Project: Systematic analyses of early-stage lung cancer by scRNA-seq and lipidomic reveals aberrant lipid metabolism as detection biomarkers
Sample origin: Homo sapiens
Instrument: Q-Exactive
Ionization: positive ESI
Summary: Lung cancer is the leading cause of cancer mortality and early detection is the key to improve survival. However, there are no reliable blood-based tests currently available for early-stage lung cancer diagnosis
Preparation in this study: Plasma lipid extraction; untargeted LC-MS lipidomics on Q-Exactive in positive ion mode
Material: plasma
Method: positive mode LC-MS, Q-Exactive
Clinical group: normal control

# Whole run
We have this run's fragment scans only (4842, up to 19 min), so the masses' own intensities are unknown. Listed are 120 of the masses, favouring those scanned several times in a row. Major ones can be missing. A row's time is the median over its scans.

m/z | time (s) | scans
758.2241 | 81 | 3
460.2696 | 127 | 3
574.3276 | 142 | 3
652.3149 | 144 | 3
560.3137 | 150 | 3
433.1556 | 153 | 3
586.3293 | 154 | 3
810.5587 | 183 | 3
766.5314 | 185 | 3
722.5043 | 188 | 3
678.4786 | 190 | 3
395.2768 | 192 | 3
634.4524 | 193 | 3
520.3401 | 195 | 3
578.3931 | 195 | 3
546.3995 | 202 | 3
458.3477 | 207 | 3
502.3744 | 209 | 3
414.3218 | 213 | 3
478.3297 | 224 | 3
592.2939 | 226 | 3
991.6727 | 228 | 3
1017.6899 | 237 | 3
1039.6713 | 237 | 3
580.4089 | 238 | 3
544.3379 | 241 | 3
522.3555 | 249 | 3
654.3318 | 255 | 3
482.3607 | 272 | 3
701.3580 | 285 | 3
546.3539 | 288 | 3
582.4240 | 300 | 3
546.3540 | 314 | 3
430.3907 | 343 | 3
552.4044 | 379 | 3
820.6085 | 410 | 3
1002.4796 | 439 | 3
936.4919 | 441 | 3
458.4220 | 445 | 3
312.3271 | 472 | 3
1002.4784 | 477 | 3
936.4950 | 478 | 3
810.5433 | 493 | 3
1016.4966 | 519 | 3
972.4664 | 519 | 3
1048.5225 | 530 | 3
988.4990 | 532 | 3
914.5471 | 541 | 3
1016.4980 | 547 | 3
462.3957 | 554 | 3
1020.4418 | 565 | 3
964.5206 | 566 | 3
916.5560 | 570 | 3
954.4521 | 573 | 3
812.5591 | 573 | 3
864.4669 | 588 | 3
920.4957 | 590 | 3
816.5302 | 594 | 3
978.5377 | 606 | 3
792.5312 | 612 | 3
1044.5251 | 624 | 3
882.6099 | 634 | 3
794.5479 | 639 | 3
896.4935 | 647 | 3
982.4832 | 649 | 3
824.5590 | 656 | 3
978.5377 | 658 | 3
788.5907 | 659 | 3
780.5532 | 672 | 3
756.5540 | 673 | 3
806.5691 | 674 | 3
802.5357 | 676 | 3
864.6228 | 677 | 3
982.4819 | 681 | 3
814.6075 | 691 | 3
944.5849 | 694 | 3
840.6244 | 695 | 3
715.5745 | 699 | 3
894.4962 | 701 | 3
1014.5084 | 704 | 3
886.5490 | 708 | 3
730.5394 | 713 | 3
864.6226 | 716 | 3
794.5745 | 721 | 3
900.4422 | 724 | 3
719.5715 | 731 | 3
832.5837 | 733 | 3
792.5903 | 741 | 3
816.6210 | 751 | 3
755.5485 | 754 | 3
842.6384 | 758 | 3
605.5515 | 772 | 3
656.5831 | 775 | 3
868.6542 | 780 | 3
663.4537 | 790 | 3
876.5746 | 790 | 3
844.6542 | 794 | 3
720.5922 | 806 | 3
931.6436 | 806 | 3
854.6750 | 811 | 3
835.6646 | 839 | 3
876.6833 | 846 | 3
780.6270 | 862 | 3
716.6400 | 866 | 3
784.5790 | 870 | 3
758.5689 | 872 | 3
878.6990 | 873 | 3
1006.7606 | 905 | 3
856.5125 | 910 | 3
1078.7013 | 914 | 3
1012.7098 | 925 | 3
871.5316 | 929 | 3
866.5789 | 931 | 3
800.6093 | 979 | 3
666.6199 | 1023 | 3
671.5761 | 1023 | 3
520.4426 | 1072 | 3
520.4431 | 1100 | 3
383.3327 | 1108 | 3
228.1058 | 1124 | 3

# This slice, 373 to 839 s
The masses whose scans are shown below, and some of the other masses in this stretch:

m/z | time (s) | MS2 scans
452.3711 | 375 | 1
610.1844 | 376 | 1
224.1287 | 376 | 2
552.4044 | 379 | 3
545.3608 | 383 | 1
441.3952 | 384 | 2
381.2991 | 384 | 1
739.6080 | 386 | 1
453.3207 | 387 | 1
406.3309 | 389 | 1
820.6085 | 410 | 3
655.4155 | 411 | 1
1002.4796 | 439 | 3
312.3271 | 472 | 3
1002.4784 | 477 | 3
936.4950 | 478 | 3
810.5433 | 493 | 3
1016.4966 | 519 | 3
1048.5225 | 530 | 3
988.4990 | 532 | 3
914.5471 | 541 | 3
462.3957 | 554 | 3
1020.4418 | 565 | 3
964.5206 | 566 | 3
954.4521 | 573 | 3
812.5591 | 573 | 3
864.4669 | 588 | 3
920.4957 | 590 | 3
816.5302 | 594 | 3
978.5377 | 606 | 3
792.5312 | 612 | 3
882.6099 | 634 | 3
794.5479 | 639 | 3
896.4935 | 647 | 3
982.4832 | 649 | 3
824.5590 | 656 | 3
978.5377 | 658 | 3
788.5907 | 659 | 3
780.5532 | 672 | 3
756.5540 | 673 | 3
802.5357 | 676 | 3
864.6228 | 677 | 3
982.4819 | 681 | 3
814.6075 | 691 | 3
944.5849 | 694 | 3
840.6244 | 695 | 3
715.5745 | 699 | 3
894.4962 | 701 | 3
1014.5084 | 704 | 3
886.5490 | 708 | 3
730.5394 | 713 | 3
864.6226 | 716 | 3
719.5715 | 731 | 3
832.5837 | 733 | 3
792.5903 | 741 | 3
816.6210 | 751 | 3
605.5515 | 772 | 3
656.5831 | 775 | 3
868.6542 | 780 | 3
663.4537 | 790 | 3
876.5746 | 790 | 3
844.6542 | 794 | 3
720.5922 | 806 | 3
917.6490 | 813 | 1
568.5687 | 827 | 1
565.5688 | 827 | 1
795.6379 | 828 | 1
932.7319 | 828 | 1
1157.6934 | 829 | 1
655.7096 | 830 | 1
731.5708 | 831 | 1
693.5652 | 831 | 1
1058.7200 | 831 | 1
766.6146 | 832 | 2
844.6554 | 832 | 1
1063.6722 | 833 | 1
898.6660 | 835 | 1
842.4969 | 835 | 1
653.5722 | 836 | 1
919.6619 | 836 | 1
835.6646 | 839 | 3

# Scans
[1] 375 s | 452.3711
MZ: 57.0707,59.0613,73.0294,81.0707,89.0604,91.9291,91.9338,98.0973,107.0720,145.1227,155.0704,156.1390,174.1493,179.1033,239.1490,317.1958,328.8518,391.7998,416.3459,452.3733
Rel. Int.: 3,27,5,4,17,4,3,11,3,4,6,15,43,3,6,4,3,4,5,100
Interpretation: Ion C25H51NNaO4+, likely [M+Na]+ of C25H51NO4; structure open. Likely class: Fatty Acyls. Another ion of the same compound would help confirm this.
Peak assignments: 452.3733 precursor; 174.1493 C9H20NO2+; 156.1390 C9H18NO+; 155.0704 C8H11O3+; 145.1227 C8H17O2+; 107.0720 C4H11O3+; 98.0973 C6H12N+; 81.0707 C6H9+; 73.0294 C3H5O2+; 57.0707 C4H9+

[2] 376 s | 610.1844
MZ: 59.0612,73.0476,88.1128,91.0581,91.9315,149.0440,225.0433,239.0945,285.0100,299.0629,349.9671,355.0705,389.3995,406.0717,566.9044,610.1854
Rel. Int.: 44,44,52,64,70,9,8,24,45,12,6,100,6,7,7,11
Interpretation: Reads as siloxane background ion. This scan alone may not settle the call.

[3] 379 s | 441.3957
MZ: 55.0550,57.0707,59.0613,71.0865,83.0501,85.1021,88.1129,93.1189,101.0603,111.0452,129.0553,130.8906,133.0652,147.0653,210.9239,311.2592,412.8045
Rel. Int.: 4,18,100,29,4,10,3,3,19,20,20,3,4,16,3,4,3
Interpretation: Ion C27H53O4+, likely [M+H]+ of C27H52O4; structure open. Likely class: Fatty Acyls.
Chance of each structure for C27H52O4 [M+H]+: 0.14 CCCCCCCCCCCCCOC(=O)CCCCC(=O)OCCCCCCCC (in silico); 0.86 something else
Peak assignments: 311.2592 C19H35O3+; 147.0653 C6H11O4+; 133.0652 C9H9O+; 129.0553 C6H9O3+; 111.0452 C6H7O2+; 101.0603 C5H9O2+; 85.1021 C6H13+; 71.0865 C5H11+; 57.0707 C4H9+

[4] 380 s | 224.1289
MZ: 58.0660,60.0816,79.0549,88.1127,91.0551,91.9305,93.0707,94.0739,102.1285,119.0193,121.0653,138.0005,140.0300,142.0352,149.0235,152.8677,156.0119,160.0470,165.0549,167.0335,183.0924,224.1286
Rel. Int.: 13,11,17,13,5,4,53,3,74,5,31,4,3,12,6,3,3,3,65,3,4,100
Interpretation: The ion is C12H18NO3+.
Peak assignments: 224.1286 precursor; 165.0549 C9H9O3+; 121.0653 C8H9O+; 93.0707 C7H9+; 91.0551 C7H7+; 88.1127 C5H14N+; 79.0549 C6H7+; 60.0816 C3H10N+; 58.0660 C3H8N+

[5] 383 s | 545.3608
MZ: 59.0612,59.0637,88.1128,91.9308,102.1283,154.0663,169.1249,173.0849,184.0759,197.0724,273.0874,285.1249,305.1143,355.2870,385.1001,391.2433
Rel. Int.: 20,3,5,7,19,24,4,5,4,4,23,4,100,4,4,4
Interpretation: By mass alone: 102.1283 C6H16N+, 59.0612 C2H7N2+. Formula candidates: C31H49N2O6+ 0.12.

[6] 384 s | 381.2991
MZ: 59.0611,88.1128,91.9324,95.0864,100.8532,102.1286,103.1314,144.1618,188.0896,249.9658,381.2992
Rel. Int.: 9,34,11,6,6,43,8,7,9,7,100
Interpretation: Ion formula probably C21H42NaO4+. This scan alone may not settle the call.

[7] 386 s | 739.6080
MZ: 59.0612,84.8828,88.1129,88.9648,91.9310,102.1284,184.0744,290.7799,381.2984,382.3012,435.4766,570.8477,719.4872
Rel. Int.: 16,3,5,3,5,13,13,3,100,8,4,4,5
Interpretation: Ion formula probably C42H84NaO8+.
Peak assignments: 381.2984 C21H42NaO4+

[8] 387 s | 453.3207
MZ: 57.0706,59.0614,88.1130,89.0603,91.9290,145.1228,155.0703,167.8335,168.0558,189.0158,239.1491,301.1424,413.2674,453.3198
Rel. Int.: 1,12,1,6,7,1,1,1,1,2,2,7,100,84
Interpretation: Ion formula probably C24H46NaO6+. This scan alone may not settle the call. Much of the strong signal is not assigned to this ion.

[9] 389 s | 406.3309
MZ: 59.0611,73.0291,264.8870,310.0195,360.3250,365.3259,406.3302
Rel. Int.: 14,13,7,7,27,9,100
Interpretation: Mass differences fit CH2O2 to 360.3250. By mass alone: 73.0291 C3H5O2+, 59.0611 C2H7N2+.

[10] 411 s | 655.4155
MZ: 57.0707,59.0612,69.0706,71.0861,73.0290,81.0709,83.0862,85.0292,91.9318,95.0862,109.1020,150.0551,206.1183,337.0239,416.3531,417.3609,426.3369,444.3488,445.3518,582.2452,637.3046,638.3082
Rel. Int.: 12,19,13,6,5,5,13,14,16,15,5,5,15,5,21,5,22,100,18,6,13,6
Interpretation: By mass alone: 109.1020 C8H13+, 95.0862 C7H11+, 85.0292 C4H5O2+, 83.0862 C6H11+, 73.0290 C3H5O2+, 71.0861 C5H11+, 69.0706 C5H9+, 59.0612 C2H7N2+, 57.0707 C4H9+.

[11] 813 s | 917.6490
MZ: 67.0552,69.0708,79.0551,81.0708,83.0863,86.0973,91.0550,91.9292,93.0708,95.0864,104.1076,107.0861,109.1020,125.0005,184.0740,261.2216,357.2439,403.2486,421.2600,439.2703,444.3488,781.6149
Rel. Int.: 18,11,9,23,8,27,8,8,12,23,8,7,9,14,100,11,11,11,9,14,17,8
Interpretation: By mass alone: 109.1020 C8H13+, 107.0861 C8H11+, 104.1076 C5H14NO+, 95.0864 C7H11+, 93.0708 C7H9+, 91.0550 C7H7+, 86.0973 C5H12N+, 83.0863 C6H11+, 81.0708 C6H9+, 79.0551 C6H7+, 69.0708 C5H9+, 67.0552 C5H7+.

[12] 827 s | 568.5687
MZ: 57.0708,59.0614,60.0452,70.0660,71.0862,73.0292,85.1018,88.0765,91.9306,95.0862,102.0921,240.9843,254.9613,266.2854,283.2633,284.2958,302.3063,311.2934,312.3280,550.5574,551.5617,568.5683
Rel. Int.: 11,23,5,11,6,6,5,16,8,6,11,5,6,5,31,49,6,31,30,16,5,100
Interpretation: A weak lead: Cer 36:0;O2, C36H73NO3, [M+H]+.
Peak assignments: 568.5683 precursor; 550.5574 C36H72NO2+; 312.3280 C20H42NO+; 302.3063 C18H40NO2+; 284.2958 C18H38NO+; 283.2633 C18H35O2+; 266.2854 C18H36N+; 102.0921 C5H12NO+; 95.0862 C7H11+; 88.0765 C4H10NO+; 85.1018 C6H13+; 73.0292 C3H5O2+; 71.0862 C5H11+; 70.0660 C4H8N+; 60.0452 C2H6NO+; 57.0708 C4H9+

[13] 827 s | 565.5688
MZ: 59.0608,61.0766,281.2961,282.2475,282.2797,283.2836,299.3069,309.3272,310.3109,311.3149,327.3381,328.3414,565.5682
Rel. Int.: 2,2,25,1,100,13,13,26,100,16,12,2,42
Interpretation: [M+H]+ of C36H72N2O2; probably N-[2-(hexadecanoylamino)ethyl]octadecanamide, CCCCCCCCCCCCCCCCCC(=O)NCCNC(=O)CCCCCCCCCCCCCCC or a near isomer. Likely class: Fatty Acyls.
Peak assignments: 565.5682 precursor; 327.3381 C20H43N2O+; 310.3109 C20H40NO+; 309.3272 C20H41N2+; 299.3069 C18H39N2O+; 282.2797 C18H36NO+; 281.2961 C18H37N2+

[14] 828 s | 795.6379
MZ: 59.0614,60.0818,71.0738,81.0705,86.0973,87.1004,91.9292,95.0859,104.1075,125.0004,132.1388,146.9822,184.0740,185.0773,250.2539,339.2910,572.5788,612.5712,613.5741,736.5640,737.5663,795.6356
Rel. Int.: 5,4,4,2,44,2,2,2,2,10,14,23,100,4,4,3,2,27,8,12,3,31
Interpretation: Ion formula probably C44H89N2NaO6P+.
Peak assignments: 795.6356 precursor; 736.5640 C41H80NNaO6P+; 132.1388 C7H18NO+; 86.0973 C5H12N+; 60.0818 C3H10N+; 59.0614 C2H7N2+

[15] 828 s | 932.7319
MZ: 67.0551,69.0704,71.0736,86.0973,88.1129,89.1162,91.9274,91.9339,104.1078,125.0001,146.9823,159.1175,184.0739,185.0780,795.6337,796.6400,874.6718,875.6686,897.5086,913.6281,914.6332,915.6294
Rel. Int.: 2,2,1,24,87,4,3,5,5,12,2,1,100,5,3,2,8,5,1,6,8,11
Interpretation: A weak lead: PS 46:0, C52H102NO10P, [M+H]+.
Peak assignments: 125.0001 C2H6O4P+; 104.1078 C5H14NO+; 88.1129 C5H14N+; 86.0973 C5H12N+

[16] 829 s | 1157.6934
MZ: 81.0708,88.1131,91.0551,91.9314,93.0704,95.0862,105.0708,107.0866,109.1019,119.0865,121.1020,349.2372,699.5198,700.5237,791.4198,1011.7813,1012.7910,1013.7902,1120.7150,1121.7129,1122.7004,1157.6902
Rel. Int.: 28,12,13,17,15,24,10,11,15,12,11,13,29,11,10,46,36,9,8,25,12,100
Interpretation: By mass alone: 121.1020 C9H13+, 119.0865 C9H11+, 109.1019 C8H13+, 107.0866 C8H11+, 105.0708 C8H9+, 95.0862 C7H11+, 93.0704 C7H9+, 91.0551 C7H7+, 88.1131 C5H14N+, 81.0708 C6H9+. Commonly read as 91.0551 (benzyl or tropylium), though other structures fit.

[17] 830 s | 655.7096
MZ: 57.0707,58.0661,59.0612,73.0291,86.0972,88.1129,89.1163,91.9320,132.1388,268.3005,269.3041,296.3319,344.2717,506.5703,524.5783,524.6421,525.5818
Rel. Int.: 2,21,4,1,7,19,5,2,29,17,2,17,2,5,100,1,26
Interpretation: By mass alone: 132.1388 C7H18NO+, 88.1129 C5H14N+, 86.0972 C5H12N+, 58.0661 C3H8N+.

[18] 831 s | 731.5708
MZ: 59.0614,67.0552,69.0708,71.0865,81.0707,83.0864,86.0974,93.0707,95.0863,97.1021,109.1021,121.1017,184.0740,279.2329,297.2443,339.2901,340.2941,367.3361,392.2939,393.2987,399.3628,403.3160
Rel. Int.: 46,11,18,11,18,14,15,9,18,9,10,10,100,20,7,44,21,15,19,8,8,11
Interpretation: Likely the lipid SM 35:2;O3 (C40H79N2O7P, [M+H]+). This scan alone may not settle the call.
Peak assignments: 392.2939 C20H43NO4P+; 339.2901 C21H39O3+; 297.2443 C18H33O3+; 279.2329 C18H31O2+; 121.1017 C9H13+; 109.1021 C8H13+; 97.1021 C7H13+; 95.0863 C7H11+; 93.0707 C7H9+; 86.0974 C5H12N+; 83.0864 C6H11+; 81.0707 C6H9+; 71.0865 C5H11+; 69.0708 C5H9+; 67.0552 C5H7+; 59.0614 C2H7N2+

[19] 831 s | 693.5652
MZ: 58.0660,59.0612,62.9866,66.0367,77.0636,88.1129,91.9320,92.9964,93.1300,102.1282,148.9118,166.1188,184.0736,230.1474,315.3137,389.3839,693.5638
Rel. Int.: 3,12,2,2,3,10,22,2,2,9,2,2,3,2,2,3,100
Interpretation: The ion is C40H78NaO7+. Another ion of the same compound would help confirm this.

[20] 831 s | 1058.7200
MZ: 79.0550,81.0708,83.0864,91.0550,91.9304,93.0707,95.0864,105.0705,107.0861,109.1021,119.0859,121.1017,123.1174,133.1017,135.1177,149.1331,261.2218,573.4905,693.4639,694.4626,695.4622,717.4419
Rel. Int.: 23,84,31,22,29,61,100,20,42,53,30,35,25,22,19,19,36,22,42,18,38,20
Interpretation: By mass alone: 149.1331 C11H17+, 135.1177 C10H15+, 133.1017 C10H13+, 123.1174 C9H15+, 121.1017 C9H13+, 119.0859 C9H11+, 109.1021 C8H13+, 107.0861 C8H11+, 105.0705 C8H9+, 95.0864 C7H11+, 93.0707 C7H9+, 91.0550 C7H7+, 83.0864 C6H11+, 81.0708 C6H9+, 79.0550 C6H7+. Commonly read as 91.0550 (benzyl or tropylium), though other structures fit.

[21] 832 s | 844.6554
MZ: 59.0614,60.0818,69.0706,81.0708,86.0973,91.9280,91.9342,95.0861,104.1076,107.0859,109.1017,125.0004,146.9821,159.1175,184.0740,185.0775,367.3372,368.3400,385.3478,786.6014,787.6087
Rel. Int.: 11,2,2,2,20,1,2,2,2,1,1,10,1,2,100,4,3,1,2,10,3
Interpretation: Ion formula probably C49H92NNaO6P+. Another ion of the same compound would help confirm this.
Peak assignments: 86.0973 C5H12N+

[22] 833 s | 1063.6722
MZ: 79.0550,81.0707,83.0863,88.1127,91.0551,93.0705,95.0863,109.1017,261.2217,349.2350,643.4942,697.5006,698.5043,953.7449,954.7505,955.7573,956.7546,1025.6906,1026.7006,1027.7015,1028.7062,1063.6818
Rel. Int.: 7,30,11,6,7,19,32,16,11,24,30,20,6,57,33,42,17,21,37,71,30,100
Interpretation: Mass differences fit HCl to 1027.7015. By mass alone: 109.1017 C8H13+, 95.0863 C7H11+, 93.0705 C7H9+, 91.0551 C7H7+, 88.1127 C5H14N+, 83.0863 C6H11+, 81.0707 C6H9+, 79.0550 C6H7+.

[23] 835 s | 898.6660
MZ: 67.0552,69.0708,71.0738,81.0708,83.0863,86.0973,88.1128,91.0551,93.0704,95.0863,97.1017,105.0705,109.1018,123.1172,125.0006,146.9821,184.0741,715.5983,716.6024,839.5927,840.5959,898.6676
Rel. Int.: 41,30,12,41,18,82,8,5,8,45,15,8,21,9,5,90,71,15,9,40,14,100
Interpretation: Mass differences fit C3H9N to 839.5927. By mass alone: 109.1018 C8H13+, 105.0705 C8H9+, 97.1017 C7H13+, 95.0863 C7H11+, 93.0704 C7H9+, 91.0551 C7H7+, 88.1128 C5H14N+, 86.0973 C5H12N+, 83.0863 C6H11+, 81.0708 C6H9+, 69.0708 C5H9+, 67.0552 C5H7+.

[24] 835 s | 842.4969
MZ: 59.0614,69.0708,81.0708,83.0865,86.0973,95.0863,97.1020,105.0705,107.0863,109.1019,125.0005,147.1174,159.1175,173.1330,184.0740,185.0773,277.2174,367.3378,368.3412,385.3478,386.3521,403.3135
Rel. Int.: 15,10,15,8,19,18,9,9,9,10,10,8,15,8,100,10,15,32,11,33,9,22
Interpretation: By mass alone: 159.1175 C12H15+, 109.1019 C8H13+, 107.0863 C8H11+, 105.0705 C8H9+, 97.1020 C7H13+, 95.0863 C7H11+, 86.0973 C5H12N+, 83.0865 C6H11+, 81.0708 C6H9+, 69.0708 C5H9+, 59.0614 C2H7N2+.

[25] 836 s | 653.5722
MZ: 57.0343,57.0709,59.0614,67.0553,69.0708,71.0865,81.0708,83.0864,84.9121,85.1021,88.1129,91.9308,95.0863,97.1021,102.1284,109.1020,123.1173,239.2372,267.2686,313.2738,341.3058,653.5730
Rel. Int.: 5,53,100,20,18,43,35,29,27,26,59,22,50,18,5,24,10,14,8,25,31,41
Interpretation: Ion formula probably C40H77O6+.
Peak assignments: 653.5730 precursor; 341.3058 C21H41O3+; 313.2738 C19H37O3+; 267.2686 C18H35O+; 239.2372 C16H31O+; 123.1173 C9H15+; 109.1020 C8H13+; 97.1021 C7H13+; 95.0863 C7H11+; 85.1021 C6H13+; 83.0864 C6H11+; 81.0708 C6H9+; 71.0865 C5H11+; 69.0708 C5H9+; 67.0553 C5H7+; 57.0709 C4H9+; 57.0343 C3H5O+

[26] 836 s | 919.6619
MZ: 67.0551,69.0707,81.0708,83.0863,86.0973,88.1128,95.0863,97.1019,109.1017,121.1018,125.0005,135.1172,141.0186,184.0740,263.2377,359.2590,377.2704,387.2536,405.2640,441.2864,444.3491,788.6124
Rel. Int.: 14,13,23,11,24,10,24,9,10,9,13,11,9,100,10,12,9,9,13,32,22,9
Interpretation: By mass alone: 121.1018 C9H13+, 109.1017 C8H13+, 97.1019 C7H13+, 95.0863 C7H11+, 88.1128 C5H14N+, 86.0973 C5H12N+, 83.0863 C6H11+, 81.0708 C6H9+, 69.0707 C5H9+, 67.0551 C5H7+.

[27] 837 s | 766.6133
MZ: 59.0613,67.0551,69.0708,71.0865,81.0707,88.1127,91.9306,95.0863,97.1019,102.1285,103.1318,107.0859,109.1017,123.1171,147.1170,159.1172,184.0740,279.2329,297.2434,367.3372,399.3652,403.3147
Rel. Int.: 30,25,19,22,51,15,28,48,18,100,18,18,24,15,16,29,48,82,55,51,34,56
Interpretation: By mass alone: 109.1017 C8H13+, 107.0859 C8H11+, 102.1285 C6H16N+, 97.1019 C7H13+, 95.0863 C7H11+, 88.1127 C5H14N+, 81.0707 C6H9+, 71.0865 C5H11+, 69.0708 C5H9+, 67.0551 C5H7+, 59.0613 C2H7N2+.

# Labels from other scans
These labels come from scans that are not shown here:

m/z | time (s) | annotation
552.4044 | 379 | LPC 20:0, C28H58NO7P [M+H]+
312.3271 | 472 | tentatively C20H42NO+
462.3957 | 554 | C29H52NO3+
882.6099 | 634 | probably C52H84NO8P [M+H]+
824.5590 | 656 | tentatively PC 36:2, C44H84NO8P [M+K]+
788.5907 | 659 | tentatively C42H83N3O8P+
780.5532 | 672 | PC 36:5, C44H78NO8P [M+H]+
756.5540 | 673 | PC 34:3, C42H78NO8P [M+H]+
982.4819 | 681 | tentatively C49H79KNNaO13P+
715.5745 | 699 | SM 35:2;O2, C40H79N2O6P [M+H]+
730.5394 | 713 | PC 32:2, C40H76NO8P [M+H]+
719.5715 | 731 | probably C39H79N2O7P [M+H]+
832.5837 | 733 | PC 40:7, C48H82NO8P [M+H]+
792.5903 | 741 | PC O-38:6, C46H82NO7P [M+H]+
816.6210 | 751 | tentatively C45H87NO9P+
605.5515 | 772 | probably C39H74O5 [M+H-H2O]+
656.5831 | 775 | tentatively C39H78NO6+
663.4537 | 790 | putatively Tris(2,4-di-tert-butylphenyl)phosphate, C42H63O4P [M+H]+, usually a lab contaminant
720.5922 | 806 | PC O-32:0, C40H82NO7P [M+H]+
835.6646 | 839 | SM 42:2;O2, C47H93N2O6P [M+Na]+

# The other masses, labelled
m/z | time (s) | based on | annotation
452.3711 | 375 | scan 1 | probably C25H51NO4 [M+Na]+
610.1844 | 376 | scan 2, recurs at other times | probably a siloxane background ion (perhaps background, or a peak's tail)
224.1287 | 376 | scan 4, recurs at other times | C12H18NO3+ (perhaps background, or a peak's tail)
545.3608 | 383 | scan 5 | unknown
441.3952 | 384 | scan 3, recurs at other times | probably C27H52O4 [M+H]+ (perhaps background, or a peak's tail)
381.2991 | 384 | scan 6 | tentatively C21H42NaO4+
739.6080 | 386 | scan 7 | tentatively C42H84NaO8+
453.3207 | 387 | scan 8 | tentatively C24H46NaO6+ (the spectrum may be mixed)
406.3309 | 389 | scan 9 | unknown
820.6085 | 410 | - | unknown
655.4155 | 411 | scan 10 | unknown
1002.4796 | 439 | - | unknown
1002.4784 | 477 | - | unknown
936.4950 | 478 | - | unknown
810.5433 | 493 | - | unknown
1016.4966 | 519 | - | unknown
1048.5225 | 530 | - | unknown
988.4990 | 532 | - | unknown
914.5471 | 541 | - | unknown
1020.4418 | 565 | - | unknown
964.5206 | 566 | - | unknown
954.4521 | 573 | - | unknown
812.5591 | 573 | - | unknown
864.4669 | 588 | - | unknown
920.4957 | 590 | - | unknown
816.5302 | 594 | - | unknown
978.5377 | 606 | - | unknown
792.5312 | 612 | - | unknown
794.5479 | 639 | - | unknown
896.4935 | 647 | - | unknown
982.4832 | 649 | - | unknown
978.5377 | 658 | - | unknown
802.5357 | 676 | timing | probably [M+Na]+ of the molecule that gives 780.5532 (PC 36:5)
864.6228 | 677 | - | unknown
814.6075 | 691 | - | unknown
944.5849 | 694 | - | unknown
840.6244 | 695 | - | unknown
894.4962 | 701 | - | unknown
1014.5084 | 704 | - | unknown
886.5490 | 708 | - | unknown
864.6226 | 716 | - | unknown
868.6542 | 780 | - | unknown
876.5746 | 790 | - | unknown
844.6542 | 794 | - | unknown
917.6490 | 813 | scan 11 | unknown
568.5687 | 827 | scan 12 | tentatively Cer 36:0;O2, C36H73NO3 [M+H]+
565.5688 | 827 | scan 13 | likely N-[2-(hexadecanoylamino)ethyl]octadecanamide or an isomer, C36H72N2O2 [M+H]+, usually a lab contaminant
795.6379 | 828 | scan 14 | tentatively C44H89N2NaO6P+
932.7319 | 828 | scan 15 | tentatively PS 46:0, C52H102NO10P [M+H]+
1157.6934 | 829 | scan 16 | unknown
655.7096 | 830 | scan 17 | unknown
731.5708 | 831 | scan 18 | likely SM 35:2;O3, C40H79N2O7P [M+H]+
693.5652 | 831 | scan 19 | probably C40H78NaO7+
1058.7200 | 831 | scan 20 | unknown
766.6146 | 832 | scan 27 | unknown
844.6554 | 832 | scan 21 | tentatively C49H92NNaO6P+
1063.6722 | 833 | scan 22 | unknown
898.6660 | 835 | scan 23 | unknown
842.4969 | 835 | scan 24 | unknown
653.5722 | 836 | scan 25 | tentatively C40H77O6+
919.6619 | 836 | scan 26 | unknown

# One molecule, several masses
- At 672 s, 2 masses probably come from one molecule, PC 36:5 (C44H78NO8P): 780.5532 [M+H]+ and 802.5357 [M+Na]+.